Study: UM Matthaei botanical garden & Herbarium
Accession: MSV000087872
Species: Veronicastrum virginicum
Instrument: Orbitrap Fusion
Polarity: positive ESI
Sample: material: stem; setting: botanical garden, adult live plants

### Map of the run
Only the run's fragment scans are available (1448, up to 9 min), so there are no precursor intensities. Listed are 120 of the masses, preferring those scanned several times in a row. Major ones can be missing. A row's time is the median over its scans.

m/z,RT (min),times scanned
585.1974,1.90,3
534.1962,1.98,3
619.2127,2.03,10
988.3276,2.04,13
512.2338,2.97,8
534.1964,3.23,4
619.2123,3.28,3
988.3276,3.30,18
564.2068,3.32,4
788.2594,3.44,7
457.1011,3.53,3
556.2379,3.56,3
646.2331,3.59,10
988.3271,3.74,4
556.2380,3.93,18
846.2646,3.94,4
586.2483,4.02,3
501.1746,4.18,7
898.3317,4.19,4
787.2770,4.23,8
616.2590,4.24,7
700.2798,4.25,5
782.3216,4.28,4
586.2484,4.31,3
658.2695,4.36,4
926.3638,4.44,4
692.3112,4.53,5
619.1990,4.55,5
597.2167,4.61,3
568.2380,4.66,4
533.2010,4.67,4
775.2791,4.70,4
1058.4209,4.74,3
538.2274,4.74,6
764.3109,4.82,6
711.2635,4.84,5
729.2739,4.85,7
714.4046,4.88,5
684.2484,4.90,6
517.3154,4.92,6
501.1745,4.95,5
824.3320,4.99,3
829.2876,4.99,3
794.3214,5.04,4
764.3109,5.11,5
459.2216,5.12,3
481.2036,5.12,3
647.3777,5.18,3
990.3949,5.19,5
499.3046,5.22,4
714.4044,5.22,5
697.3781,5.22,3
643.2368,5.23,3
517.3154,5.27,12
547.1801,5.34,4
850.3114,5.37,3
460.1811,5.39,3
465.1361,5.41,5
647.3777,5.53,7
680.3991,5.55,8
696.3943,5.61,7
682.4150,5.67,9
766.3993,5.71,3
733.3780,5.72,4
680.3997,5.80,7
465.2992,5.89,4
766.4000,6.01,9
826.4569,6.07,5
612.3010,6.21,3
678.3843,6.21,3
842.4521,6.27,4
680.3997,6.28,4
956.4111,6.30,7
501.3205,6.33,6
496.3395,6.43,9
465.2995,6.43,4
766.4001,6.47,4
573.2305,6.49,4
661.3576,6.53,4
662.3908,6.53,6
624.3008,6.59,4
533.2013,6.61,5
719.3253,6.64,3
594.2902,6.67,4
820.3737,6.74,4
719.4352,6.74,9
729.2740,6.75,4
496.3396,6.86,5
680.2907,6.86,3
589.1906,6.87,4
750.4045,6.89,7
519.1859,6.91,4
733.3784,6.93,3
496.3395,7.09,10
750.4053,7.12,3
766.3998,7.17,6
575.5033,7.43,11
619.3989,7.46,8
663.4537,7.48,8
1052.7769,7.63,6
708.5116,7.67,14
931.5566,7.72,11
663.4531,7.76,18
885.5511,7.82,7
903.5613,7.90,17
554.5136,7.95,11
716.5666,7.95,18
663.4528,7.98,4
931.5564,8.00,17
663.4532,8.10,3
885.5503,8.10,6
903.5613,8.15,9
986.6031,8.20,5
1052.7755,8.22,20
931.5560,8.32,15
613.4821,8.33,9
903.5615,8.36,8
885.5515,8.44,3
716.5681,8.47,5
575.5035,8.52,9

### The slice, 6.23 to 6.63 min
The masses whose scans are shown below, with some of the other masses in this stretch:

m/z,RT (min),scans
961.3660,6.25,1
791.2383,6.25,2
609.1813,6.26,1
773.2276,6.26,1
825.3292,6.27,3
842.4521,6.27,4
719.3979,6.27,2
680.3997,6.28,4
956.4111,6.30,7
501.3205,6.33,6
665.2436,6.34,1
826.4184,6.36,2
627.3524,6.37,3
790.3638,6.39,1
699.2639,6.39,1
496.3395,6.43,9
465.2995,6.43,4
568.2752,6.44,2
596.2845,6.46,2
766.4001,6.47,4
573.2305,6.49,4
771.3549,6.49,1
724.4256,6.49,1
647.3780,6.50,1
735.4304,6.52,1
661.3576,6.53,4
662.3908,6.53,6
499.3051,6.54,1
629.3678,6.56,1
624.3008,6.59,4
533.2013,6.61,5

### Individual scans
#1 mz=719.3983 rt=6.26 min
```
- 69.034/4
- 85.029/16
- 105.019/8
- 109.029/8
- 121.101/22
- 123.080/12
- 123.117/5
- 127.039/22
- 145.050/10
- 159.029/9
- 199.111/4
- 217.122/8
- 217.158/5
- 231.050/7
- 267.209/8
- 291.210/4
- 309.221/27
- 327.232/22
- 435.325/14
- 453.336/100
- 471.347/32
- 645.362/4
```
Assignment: Tentative composition C39H59O12+.
Annotated peaks: 85.029: C4H5O2+ | 105.019: C3H5O4+ | 109.029: C6H5O2+ | 121.101: C9H13+ | 123.080: C8H11O+ | 123.117: C9H15+ | 127.039: C6H7O3+ | 145.050: C6H9O4+ | 159.029: C6H7O5+ | 199.111: C14H15O+ | 217.122: C14H17O2+ | 217.158: C15H21O+ | 231.050: C9H11O7+ | 309.221: C22H29O+ | 327.232: C22H31O2+ | 435.325: C30H43O2+ | 453.336: C30H45O3+ | 471.347: C30H47O4+

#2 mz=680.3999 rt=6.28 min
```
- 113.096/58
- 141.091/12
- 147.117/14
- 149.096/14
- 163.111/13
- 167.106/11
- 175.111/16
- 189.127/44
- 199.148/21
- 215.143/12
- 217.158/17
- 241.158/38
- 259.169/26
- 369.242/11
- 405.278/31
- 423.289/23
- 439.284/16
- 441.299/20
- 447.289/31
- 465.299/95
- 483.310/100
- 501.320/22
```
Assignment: C36H58NO11+; most likely C36H54O11 as [M+NH4]+. No structure assigned.
Annotated peaks: 113.096: C7H13O+ | 141.091: C8H13O2+ | 147.117: C11H15+ | 149.096: C10H13O+ | 163.111: C11H15O+ | 167.106: C10H15O2+ | 175.111: C12H15O+ | 189.127: C13H17O+ | 199.148: C15H19+ | 215.143: C15H19O+ | 217.158: C15H21O+ | 241.158: C17H21O+ | 259.169: C17H23O2+ | 369.242: C24H33O3+ | 423.289: C28H39O3+ | 439.284: C28H39O4+ | 441.299: C28H41O4+ | 483.310: C30H43O5+ loss of C6H15NO6 | 501.320: C30H45O6+ loss of C6H13NO5
Structure candidates for C36H54O11 [M+NH4]+, most likely first: C=C(C)CCC(=O)C(C)(O)C1C(O)CC2(C)C3CC=C4C(CC(OC5OC(CO)C(O)C(O)C5O)C(=O)C4(C)C)C3(C)C(=O)CC12C (in silico), p=7% | CC(C)(O)CCC(=O)C(C)(O)C1CCC2(C)C3CC=C4C(C=C(OC5OC(CO)C(O)C(O)C5O)C(=O)C4(C)C)C3(C)C(=O)CC12C, p=5% | none of these, p=88%

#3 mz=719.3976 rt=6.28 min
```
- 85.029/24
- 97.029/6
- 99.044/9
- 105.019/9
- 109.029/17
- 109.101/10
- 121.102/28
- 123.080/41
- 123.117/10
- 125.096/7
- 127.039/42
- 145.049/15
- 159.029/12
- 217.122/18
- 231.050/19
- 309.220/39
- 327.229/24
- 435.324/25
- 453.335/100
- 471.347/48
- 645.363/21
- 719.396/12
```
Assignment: Tentative composition C39H59O12+.
Annotated peaks: 85.029: C4H5O2+ | 97.029: C5H5O2+ | 99.044: C5H7O2+ | 105.019: C3H5O4+ | 109.029: C6H5O2+ | 109.101: C8H13+ | 121.102: C9H13+ | 123.080: C8H11O+ | 123.117: C9H15+ | 125.096: C8H13O+ | 127.039: C6H7O3+ | 145.049: C6H9O4+ | 159.029: C6H7O5+ | 217.122: C14H17O2+ | 231.050: C9H11O7+ | 309.220: C22H29O+ | 453.335: C30H45O3+ | 471.347: C30H47O4+ | 645.363: C36H53O10+ loss of C3H6O2 | 719.396: C39H59O12+ (precursor)

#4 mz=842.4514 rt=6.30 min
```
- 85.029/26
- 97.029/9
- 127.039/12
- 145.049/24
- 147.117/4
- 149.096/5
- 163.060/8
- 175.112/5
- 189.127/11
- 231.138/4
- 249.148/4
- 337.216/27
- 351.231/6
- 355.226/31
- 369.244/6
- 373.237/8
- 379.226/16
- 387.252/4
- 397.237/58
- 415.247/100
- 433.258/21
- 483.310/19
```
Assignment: C42H68NO16+; most likely C42H64O16 as [M+NH4]+. No structure assigned.
Annotated peaks: 85.029: C4H5O2+ | 97.029: C5H5O2+ | 127.039: C6H7O3+ | 145.049: C6H9O4+ | 147.117: C11H15+ | 149.096: C10H13O+ | 163.060: C6H11O5+ | 175.112: C12H15O+ | 189.127: C13H17O+ | 249.148: C15H21O3+ | 337.216: C23H29O2+ | 351.231: C24H31O2+ | 355.226: C23H31O3+ | 369.244: C24H33O3+ | 373.237: C23H33O4+ | 379.226: C25H31O3+ | 387.252: C24H35O4+ | 397.237: C25H33O4+ | 415.247: C25H35O5+ | 433.258: C25H37O6+ | 483.310: C30H43O5+

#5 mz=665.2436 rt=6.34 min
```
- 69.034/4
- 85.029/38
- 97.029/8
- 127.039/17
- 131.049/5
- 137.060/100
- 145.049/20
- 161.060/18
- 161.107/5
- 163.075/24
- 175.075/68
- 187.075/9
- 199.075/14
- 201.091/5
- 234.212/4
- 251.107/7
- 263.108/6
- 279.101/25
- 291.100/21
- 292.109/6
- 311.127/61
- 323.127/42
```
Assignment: Tentatively COc1cc(C2Oc3c(OC)cc(C=CCOC4OC(CO)C(O)C(O)C4O)cc3C2CO)ccc1OC1OC(CO)C(O)C(O)C1O or a related isomer (C32H42O16, [M+H-H2O]+).
Annotated peaks: 69.034: C4H5O+ | 85.029: C4H5O2+ | 97.029: C5H5O2+ | 127.039: C6H7O3+ | 131.049: C9H7O+ | 137.060: C8H9O2+ | 145.049: C6H9O4+ | 161.060: C10H9O2+ | 163.075: C10H11O2+ | 175.075: C11H11O2+ | 187.075: C12H11O2+ | 199.075: C13H11O2+ | 201.091: C13H13O2+ | 251.107: C17H15O2+ | 263.108: C18H15O2+ | 279.101: C18H15O3+ | 311.127: C19H19O4+ | 323.127: C20H19O4+

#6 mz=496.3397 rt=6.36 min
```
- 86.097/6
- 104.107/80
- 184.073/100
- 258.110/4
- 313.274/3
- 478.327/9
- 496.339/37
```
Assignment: Level 3: LPC 16:0 | C24H50NO7P | [M+H]+.
Annotated peaks: 86.097: C5H12N+ | 104.107: C5H14NO+ | 184.073: C5H15NO4P+ | 478.327: C24H49NO6P+ loss of H2O | 496.339: C24H51NO7P+ (precursor)

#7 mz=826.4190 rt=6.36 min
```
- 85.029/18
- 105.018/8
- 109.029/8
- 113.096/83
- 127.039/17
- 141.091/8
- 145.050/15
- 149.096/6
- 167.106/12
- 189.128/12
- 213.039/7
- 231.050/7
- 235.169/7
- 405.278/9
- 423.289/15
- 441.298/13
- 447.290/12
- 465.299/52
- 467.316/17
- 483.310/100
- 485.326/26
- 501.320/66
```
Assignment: C41H64NO16+; most likely C41H60O16 as [M+NH4]+. No structure assigned. Class: Steroids and steroid derivatives.
Annotated peaks: 85.029: C4H5O2+ | 105.018: C3H5O4+ | 109.029: C6H5O2+ | 113.096: C7H13O+ | 127.039: C6H7O3+ | 141.091: C8H13O2+ | 145.050: C6H9O4+ | 149.096: C10H13O+ | 167.106: C10H15O2+ | 189.128: C13H17O+ | 213.039: C9H9O6+ | 231.050: C9H11O7+ | 235.169: C15H23O2+ | 405.278: C28H37O2+ | 423.289: C28H39O3+ | 447.290: C30H39O3+ | 465.299: C30H41O4+ | 467.316: C30H43O4+ | 483.310: C30H43O5+ | 485.326: C30H45O5+ | 501.320: C30H45O6+

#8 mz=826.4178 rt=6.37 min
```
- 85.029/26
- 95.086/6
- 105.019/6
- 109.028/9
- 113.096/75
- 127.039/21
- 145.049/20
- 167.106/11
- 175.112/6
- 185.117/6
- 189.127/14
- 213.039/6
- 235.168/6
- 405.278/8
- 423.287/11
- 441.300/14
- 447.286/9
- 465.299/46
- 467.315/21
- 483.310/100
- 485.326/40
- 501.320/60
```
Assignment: C41H64NO16+; most likely C41H60O16 as [M+NH4]+. No structure assigned. Class: Steroids and steroid derivatives.
Annotated peaks: 85.029: C4H5O2+ | 95.086: C7H11+ | 105.019: C3H5O4+ | 109.028: C6H5O2+ | 113.096: C7H13O+ | 127.039: C6H7O3+ | 145.049: C6H9O4+ | 167.106: C10H15O2+ | 175.112: C12H15O+ | 185.117: C10H17O3+ | 189.127: C13H17O+ | 213.039: C9H9O6+ | 405.278: C28H37O2+ | 441.300: C28H41O4+ | 465.299: C30H41O4+ | 467.315: C30H43O4+ | 483.310: C30H43O5+ | 485.326: C30H45O5+ | 501.320: C30H45O6+

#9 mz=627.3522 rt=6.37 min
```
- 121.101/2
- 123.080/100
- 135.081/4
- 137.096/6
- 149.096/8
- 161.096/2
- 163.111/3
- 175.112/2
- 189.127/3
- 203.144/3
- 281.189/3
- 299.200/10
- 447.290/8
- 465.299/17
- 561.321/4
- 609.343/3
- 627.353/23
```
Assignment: Ion formula C36H51O9+; adduct and structure open.
Annotated peaks: 123.080: C8H11O+ | 137.096: C9H13O+ | 149.096: C10H13O+ | 299.200: C20H27O2+ | 447.290: C30H39O3+ loss of C6H12O6 | 465.299: C30H41O4+ loss of C6H10O5 | 561.321: C35H45O6+ | 627.353: C36H51O9+ (precursor)

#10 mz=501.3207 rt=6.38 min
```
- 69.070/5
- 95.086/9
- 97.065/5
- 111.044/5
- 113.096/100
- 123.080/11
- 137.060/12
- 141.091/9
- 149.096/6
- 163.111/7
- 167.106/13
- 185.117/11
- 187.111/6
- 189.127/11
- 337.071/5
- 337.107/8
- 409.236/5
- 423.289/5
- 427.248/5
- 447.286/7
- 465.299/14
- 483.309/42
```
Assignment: Ion formula C30H45O6+; adduct and structure open.
Annotated peaks: 69.070: C5H9+ | 95.086: C7H11+ | 97.065: C6H9O+ | 111.044: C6H7O2+ | 113.096: C7H13O+ | 123.080: C8H11O+ | 137.060: C8H9O2+ | 141.091: C8H13O2+ | 149.096: C10H13O+ | 163.111: C11H15O+ | 167.106: C10H15O2+ | 185.117: C10H17O3+ | 189.127: C13H17O+ | 423.289: C28H39O3+ loss of C2H6O3 | 427.248: C26H35O5+ loss of C4H10O | 465.299: C30H41O4+ loss of 2 H2O | 483.309: C30H43O5+ loss of H2O

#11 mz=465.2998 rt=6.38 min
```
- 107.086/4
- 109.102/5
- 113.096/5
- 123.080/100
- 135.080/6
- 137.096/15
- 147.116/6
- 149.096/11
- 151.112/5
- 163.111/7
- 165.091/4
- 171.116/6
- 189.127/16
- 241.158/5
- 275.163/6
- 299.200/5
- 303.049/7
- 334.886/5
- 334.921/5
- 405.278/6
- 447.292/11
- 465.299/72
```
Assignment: Ion formula C30H41O4+; adduct and structure open. Possibly formed in the source.
Annotated peaks: 107.086: C8H11+ | 109.102: C8H13+ | 113.096: C7H13O+ | 123.080: C8H11O+ | 135.080: C9H11O+ | 137.096: C9H13O+ | 147.116: C11H15+ | 149.096: C10H13O+ | 151.112: C10H15O+ | 163.111: C11H15O+ | 165.091: C10H13O2+ | 171.116: C13H15+ | 189.127: C13H17O+ | 241.158: C17H21O+ | 275.163: C17H23O3+ loss of C13H18O | 299.200: C20H27O2+ loss of C10H14O2 | 405.278: C28H37O2+ loss of C2H4O2 | 447.292: C30H39O3+ loss of H2O | 465.299: C30H41O4+ (precursor)

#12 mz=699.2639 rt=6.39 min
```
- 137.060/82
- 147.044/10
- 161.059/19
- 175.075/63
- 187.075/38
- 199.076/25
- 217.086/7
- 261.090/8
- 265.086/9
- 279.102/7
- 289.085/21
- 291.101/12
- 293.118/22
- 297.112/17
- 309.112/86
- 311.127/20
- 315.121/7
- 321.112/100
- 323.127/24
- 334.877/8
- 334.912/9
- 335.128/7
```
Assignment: C36H43O14+; most likely C36H42O14 as [M+H]+. No structure assigned.
Annotated peaks: 137.060: C8H9O2+ | 147.044: C9H7O2+ | 161.059: C10H9O2+ | 175.075: C11H11O2+ | 187.075: C12H11O2+ | 199.076: C13H11O2+ | 217.086: C13H13O3+ | 261.090: C18H13O2+ | 265.086: C17H13O3+ | 279.102: C18H15O3+ | 289.085: C19H13O3+ | 291.101: C19H15O3+ | 293.118: C19H17O3+ | 297.112: C18H17O4+ | 309.112: C19H17O4+ | 311.127: C19H19O4+ | 321.112: C20H17O4+ | 323.127: C20H19O4+ | 335.128: C21H19O4+

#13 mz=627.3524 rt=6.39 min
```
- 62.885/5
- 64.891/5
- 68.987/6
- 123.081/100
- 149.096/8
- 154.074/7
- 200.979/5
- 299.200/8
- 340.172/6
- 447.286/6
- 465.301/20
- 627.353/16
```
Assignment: Tentative composition C36H51O9+.
Annotated peaks: 123.081: C8H11O+ | 149.096: C10H13O+ | 299.200: C20H27O2+ | 465.301: C30H41O4+ loss of C6H10O5 | 627.353: C36H51O9+ (precursor)

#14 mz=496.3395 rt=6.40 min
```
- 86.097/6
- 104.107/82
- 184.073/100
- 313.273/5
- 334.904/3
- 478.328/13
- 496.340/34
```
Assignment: LPC 16:0, C24H50NO7P, [M+H]+; lysophosphatidylcholine by its class-specific fragments.
Annotated peaks: 86.097: C5H12N+ | 104.107: C5H14NO+ | 184.073: C5H15NO4P+ | 313.273: C19H37O3+ loss of C5H14NO4P | 478.328: C24H49NO6P+ loss of H2O | 496.340: C24H51NO7P+ (precursor)

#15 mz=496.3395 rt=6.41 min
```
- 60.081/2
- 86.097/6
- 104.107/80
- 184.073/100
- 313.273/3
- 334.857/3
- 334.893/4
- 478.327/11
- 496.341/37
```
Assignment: lysophosphatidylcholine; LPC 16:0; C24H50NO7P; [M+H]+. Branching and the place of the chain on the backbone are not determined.
Annotated peaks: 86.097: C5H12N+ | 104.107: C5H14NO+ | 184.073: C5H15NO4P+ | 478.327: C24H49NO6P+ loss of H2O | 496.341: C24H51NO7P+ (precursor)

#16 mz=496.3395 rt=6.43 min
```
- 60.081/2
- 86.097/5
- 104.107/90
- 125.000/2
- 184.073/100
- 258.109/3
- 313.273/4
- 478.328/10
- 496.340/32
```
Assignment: [M+H]+ of LPC 16:0, C24H50NO7P (rule-based lipid annotation).
Annotated peaks: 86.097: C5H12N+ | 104.107: C5H14NO+ | 184.073: C5H15NO4P+ | 478.328: C24H49NO6P+ loss of H2O | 496.340: C24H51NO7P+ (precursor)

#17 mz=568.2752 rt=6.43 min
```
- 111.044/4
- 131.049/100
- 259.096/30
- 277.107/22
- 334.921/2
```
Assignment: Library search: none. Ranked ion formulas (unconfirmed): C28H42NO11+, score 0.76. The first would be C28H38O11 as [M+NH4]+. Under C28H42NO11+: fragment formulas: 277.107 C15H17O5+, 259.096 C15H15O4+, 131.049 C9H7O+.

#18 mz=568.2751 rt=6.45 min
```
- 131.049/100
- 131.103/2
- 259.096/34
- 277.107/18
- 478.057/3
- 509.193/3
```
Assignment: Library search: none. Ranked ion formulas (unconfirmed): C28H42NO11+, score 0.61. The first would be C28H38O11 as [M+NH4]+. Under C28H42NO11+: peaks explained: 277.107 C15H17O5+, 259.096 C15H15O4+, 131.049 C9H7O+.

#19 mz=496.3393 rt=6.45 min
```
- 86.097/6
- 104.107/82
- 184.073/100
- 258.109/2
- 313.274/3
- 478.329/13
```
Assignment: LPC 16:0, C24H50NO7P, [M+H]+; lysophosphatidylcholine by its class-specific fragments.
Annotated peaks: 86.097: C5H12N+ | 104.107: C5H14NO+ | 184.073: C5H15NO4P+ | 478.329: C24H49NO6P+ loss of H2O

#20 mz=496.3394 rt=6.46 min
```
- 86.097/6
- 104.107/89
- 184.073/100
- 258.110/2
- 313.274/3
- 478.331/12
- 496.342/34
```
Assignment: Lipid: LPC 16:0 (C24H50NO7P, [M+H]+).
Annotated peaks: 86.097: C5H12N+ | 104.107: C5H14NO+ | 184.073: C5H15NO4P+ | 478.331: C24H49NO6P+ loss of H2O | 496.342: C24H51NO7P+ (precursor)

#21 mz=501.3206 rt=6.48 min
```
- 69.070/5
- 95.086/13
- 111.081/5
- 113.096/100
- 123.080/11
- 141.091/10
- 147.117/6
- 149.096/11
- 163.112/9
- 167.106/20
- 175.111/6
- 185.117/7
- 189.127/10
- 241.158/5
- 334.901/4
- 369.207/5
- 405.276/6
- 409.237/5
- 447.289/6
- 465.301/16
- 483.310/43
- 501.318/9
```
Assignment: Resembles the [M+H-H2O]+ spectrum of Cucurbitacin IIb (CC(C)(O)CCC(=O)C(C)(O)C1C(O)CC2(C)C3CC=C4C(CC(O)C(O)C4(C)C)C3(C)C(=O)CC12C, m/z 503.3367); the precursor differs by -H2. That gives C30H45O6+. The link is tentative.
Annotated peaks: 69.070: C5H9+ | 95.086: C7H11+ | 111.081: C7H11O+ | 113.096: C7H13O+ | 123.080: C8H11O+ | 141.091: C8H13O2+ | 149.096: C10H13O+ | 163.112: C11H15O+ | 167.106: C10H15O2+ | 175.111: C12H15O+ | 185.117: C10H17O3+ | 189.127: C13H17O+ | 241.158: C17H21O+ | 447.289: C30H39O3+ loss of 3 H2O | 465.301: C30H41O4+ loss of 2 H2O | 483.310: C30H43O5+ loss of H2O | 501.318: C30H45O6+ (precursor)

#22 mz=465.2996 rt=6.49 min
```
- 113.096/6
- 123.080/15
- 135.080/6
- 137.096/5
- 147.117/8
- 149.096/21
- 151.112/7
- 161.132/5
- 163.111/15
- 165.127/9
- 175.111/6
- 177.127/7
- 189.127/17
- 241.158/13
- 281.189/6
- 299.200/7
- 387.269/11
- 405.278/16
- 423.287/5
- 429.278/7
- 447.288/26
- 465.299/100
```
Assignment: Tentative composition C30H41O4+. Possibly formed in the source.
Annotated peaks: 113.096: C7H13O+ | 123.080: C8H11O+ | 135.080: C9H11O+ | 137.096: C9H13O+ | 147.117: C11H15+ | 149.096: C10H13O+ | 151.112: C10H15O+ | 161.132: C12H17+ | 163.111: C11H15O+ | 165.127: C11H17O+ | 175.111: C12H15O+ | 177.127: C12H17O+ | 189.127: C13H17O+ | 241.158: C17H21O+ | 281.189: C20H25O+ loss of C10H16O3 | 299.200: C20H27O2+ loss of C10H14O2 | 387.269: C28H35O+ loss of C2H6O3 | 405.278: C28H37O2+ loss of C2H4O2 | 429.278: C30H37O2+ loss of 2 H2O | 447.288: C30H39O3+ loss of H2O | 465.299: C30H41O4+ (precursor)

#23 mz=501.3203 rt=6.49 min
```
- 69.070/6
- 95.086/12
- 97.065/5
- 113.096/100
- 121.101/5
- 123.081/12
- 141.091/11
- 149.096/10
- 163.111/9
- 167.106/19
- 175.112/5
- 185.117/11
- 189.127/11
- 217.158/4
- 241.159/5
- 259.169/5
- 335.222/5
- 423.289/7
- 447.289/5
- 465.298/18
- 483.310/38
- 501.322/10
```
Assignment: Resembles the [M+H-H2O]+ spectrum of Cucurbitacin IIb (CC(C)(O)CCC(=O)C(C)(O)C1C(O)CC2(C)C3CC=C4C(CC(O)C(O)C4(C)C)C3(C)C(=O)CC12C, m/z 503.3367); the precursor differs by -H2. That gives C30H45O6+. The scaffold is a hypothesis.
Annotated peaks: 69.070: C5H9+ | 95.086: C7H11+ | 97.065: C6H9O+ | 113.096: C7H13O+ | 121.101: C9H13+ | 123.081: C8H11O+ | 141.091: C8H13O2+ | 149.096: C10H13O+ | 163.111: C11H15O+ | 167.106: C10H15O2+ | 175.112: C12H15O+ | 185.117: C10H17O3+ | 189.127: C13H17O+ | 217.158: C15H21O+ | 241.159: C17H21O+ | 335.222: C20H31O4+ loss of C10H14O2 | 447.289: C30H39O3+ loss of 3 H2O | 465.298: C30H41O4+ loss of 2 H2O | 483.310: C30H43O5+ loss of H2O | 501.322: C30H45O6+ (precursor)

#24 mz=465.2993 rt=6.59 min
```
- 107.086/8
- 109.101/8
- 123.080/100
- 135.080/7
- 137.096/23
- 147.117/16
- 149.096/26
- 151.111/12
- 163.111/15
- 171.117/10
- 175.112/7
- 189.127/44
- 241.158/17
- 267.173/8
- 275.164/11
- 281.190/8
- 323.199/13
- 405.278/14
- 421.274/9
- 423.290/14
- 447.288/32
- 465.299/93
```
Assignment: Ion formula C30H41O4+; adduct and structure open.
Annotated peaks: 107.086: C8H11+ | 109.101: C8H13+ | 123.080: C8H11O+ | 135.080: C9H11O+ | 137.096: C9H13O+ | 147.117: C11H15+ | 149.096: C10H13O+ | 151.111: C10H15O+ | 163.111: C11H15O+ | 171.117: C13H15+ | 175.112: C12H15O+ | 189.127: C13H17O+ | 241.158: C17H21O+ | 275.164: C17H23O3+ loss of C13H18O | 281.190: C20H25O+ loss of C10H16O3 | 323.199: C22H27O2+ loss of C8H14O2 | 405.278: C28H37O2+ loss of C2H4O2 | 421.274: C28H37O3+ loss of C2H4O | 423.290: C28H39O3+ loss of C2H2O | 447.288: C30H39O3+ loss of H2O | 465.299: C30H41O4+ (precursor)

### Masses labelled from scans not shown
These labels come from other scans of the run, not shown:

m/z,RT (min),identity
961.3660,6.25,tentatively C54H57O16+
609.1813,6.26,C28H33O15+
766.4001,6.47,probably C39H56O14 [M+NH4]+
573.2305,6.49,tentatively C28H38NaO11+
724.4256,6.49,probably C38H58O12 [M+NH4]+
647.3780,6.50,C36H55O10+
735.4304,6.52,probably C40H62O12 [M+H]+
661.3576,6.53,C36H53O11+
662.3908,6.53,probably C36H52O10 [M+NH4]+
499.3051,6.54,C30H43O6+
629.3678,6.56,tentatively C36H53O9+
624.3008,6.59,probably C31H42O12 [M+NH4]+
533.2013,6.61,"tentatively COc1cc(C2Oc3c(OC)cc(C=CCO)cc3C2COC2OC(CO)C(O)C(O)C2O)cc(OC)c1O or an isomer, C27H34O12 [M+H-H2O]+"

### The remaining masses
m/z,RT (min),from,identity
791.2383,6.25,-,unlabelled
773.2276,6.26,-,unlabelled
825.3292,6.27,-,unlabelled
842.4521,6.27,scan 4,probably C42H64O16 [M+NH4]+
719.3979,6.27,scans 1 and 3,tentatively C39H59O12+
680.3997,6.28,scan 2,probably C36H54O11 [M+NH4]+
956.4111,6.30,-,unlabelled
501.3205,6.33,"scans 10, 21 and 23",C30H45O6+
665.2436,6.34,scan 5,"tentatively COc1cc(C2Oc3c(OC)cc(C=CCOC4OC(CO)C(O)C(O)C4O)cc3C2CO)ccc1OC1OC(CO)C(O)C(O)C1O or an isomer, C32H42O16 [M+H-H2O]+"
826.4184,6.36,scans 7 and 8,probably C41H60O16 [M+NH4]+
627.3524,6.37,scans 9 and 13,C36H51O9+
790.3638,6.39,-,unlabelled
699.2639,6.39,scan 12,probably C36H42O14 [M+H]+
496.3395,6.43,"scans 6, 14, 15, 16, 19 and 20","LPC 16:0, C24H50NO7P [M+H]+"
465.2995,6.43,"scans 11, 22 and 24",C30H41O4+
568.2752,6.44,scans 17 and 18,unlabelled
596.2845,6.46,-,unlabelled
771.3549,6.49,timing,probably [M+Na]+ of the molecule that gives 766.4001 (C39H56O14)

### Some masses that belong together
- At 6.47 min, 2 masses probably come from one molecule, C39H56O14: 766.4001 [M+NH4]+ and 771.3549 [M+Na]+.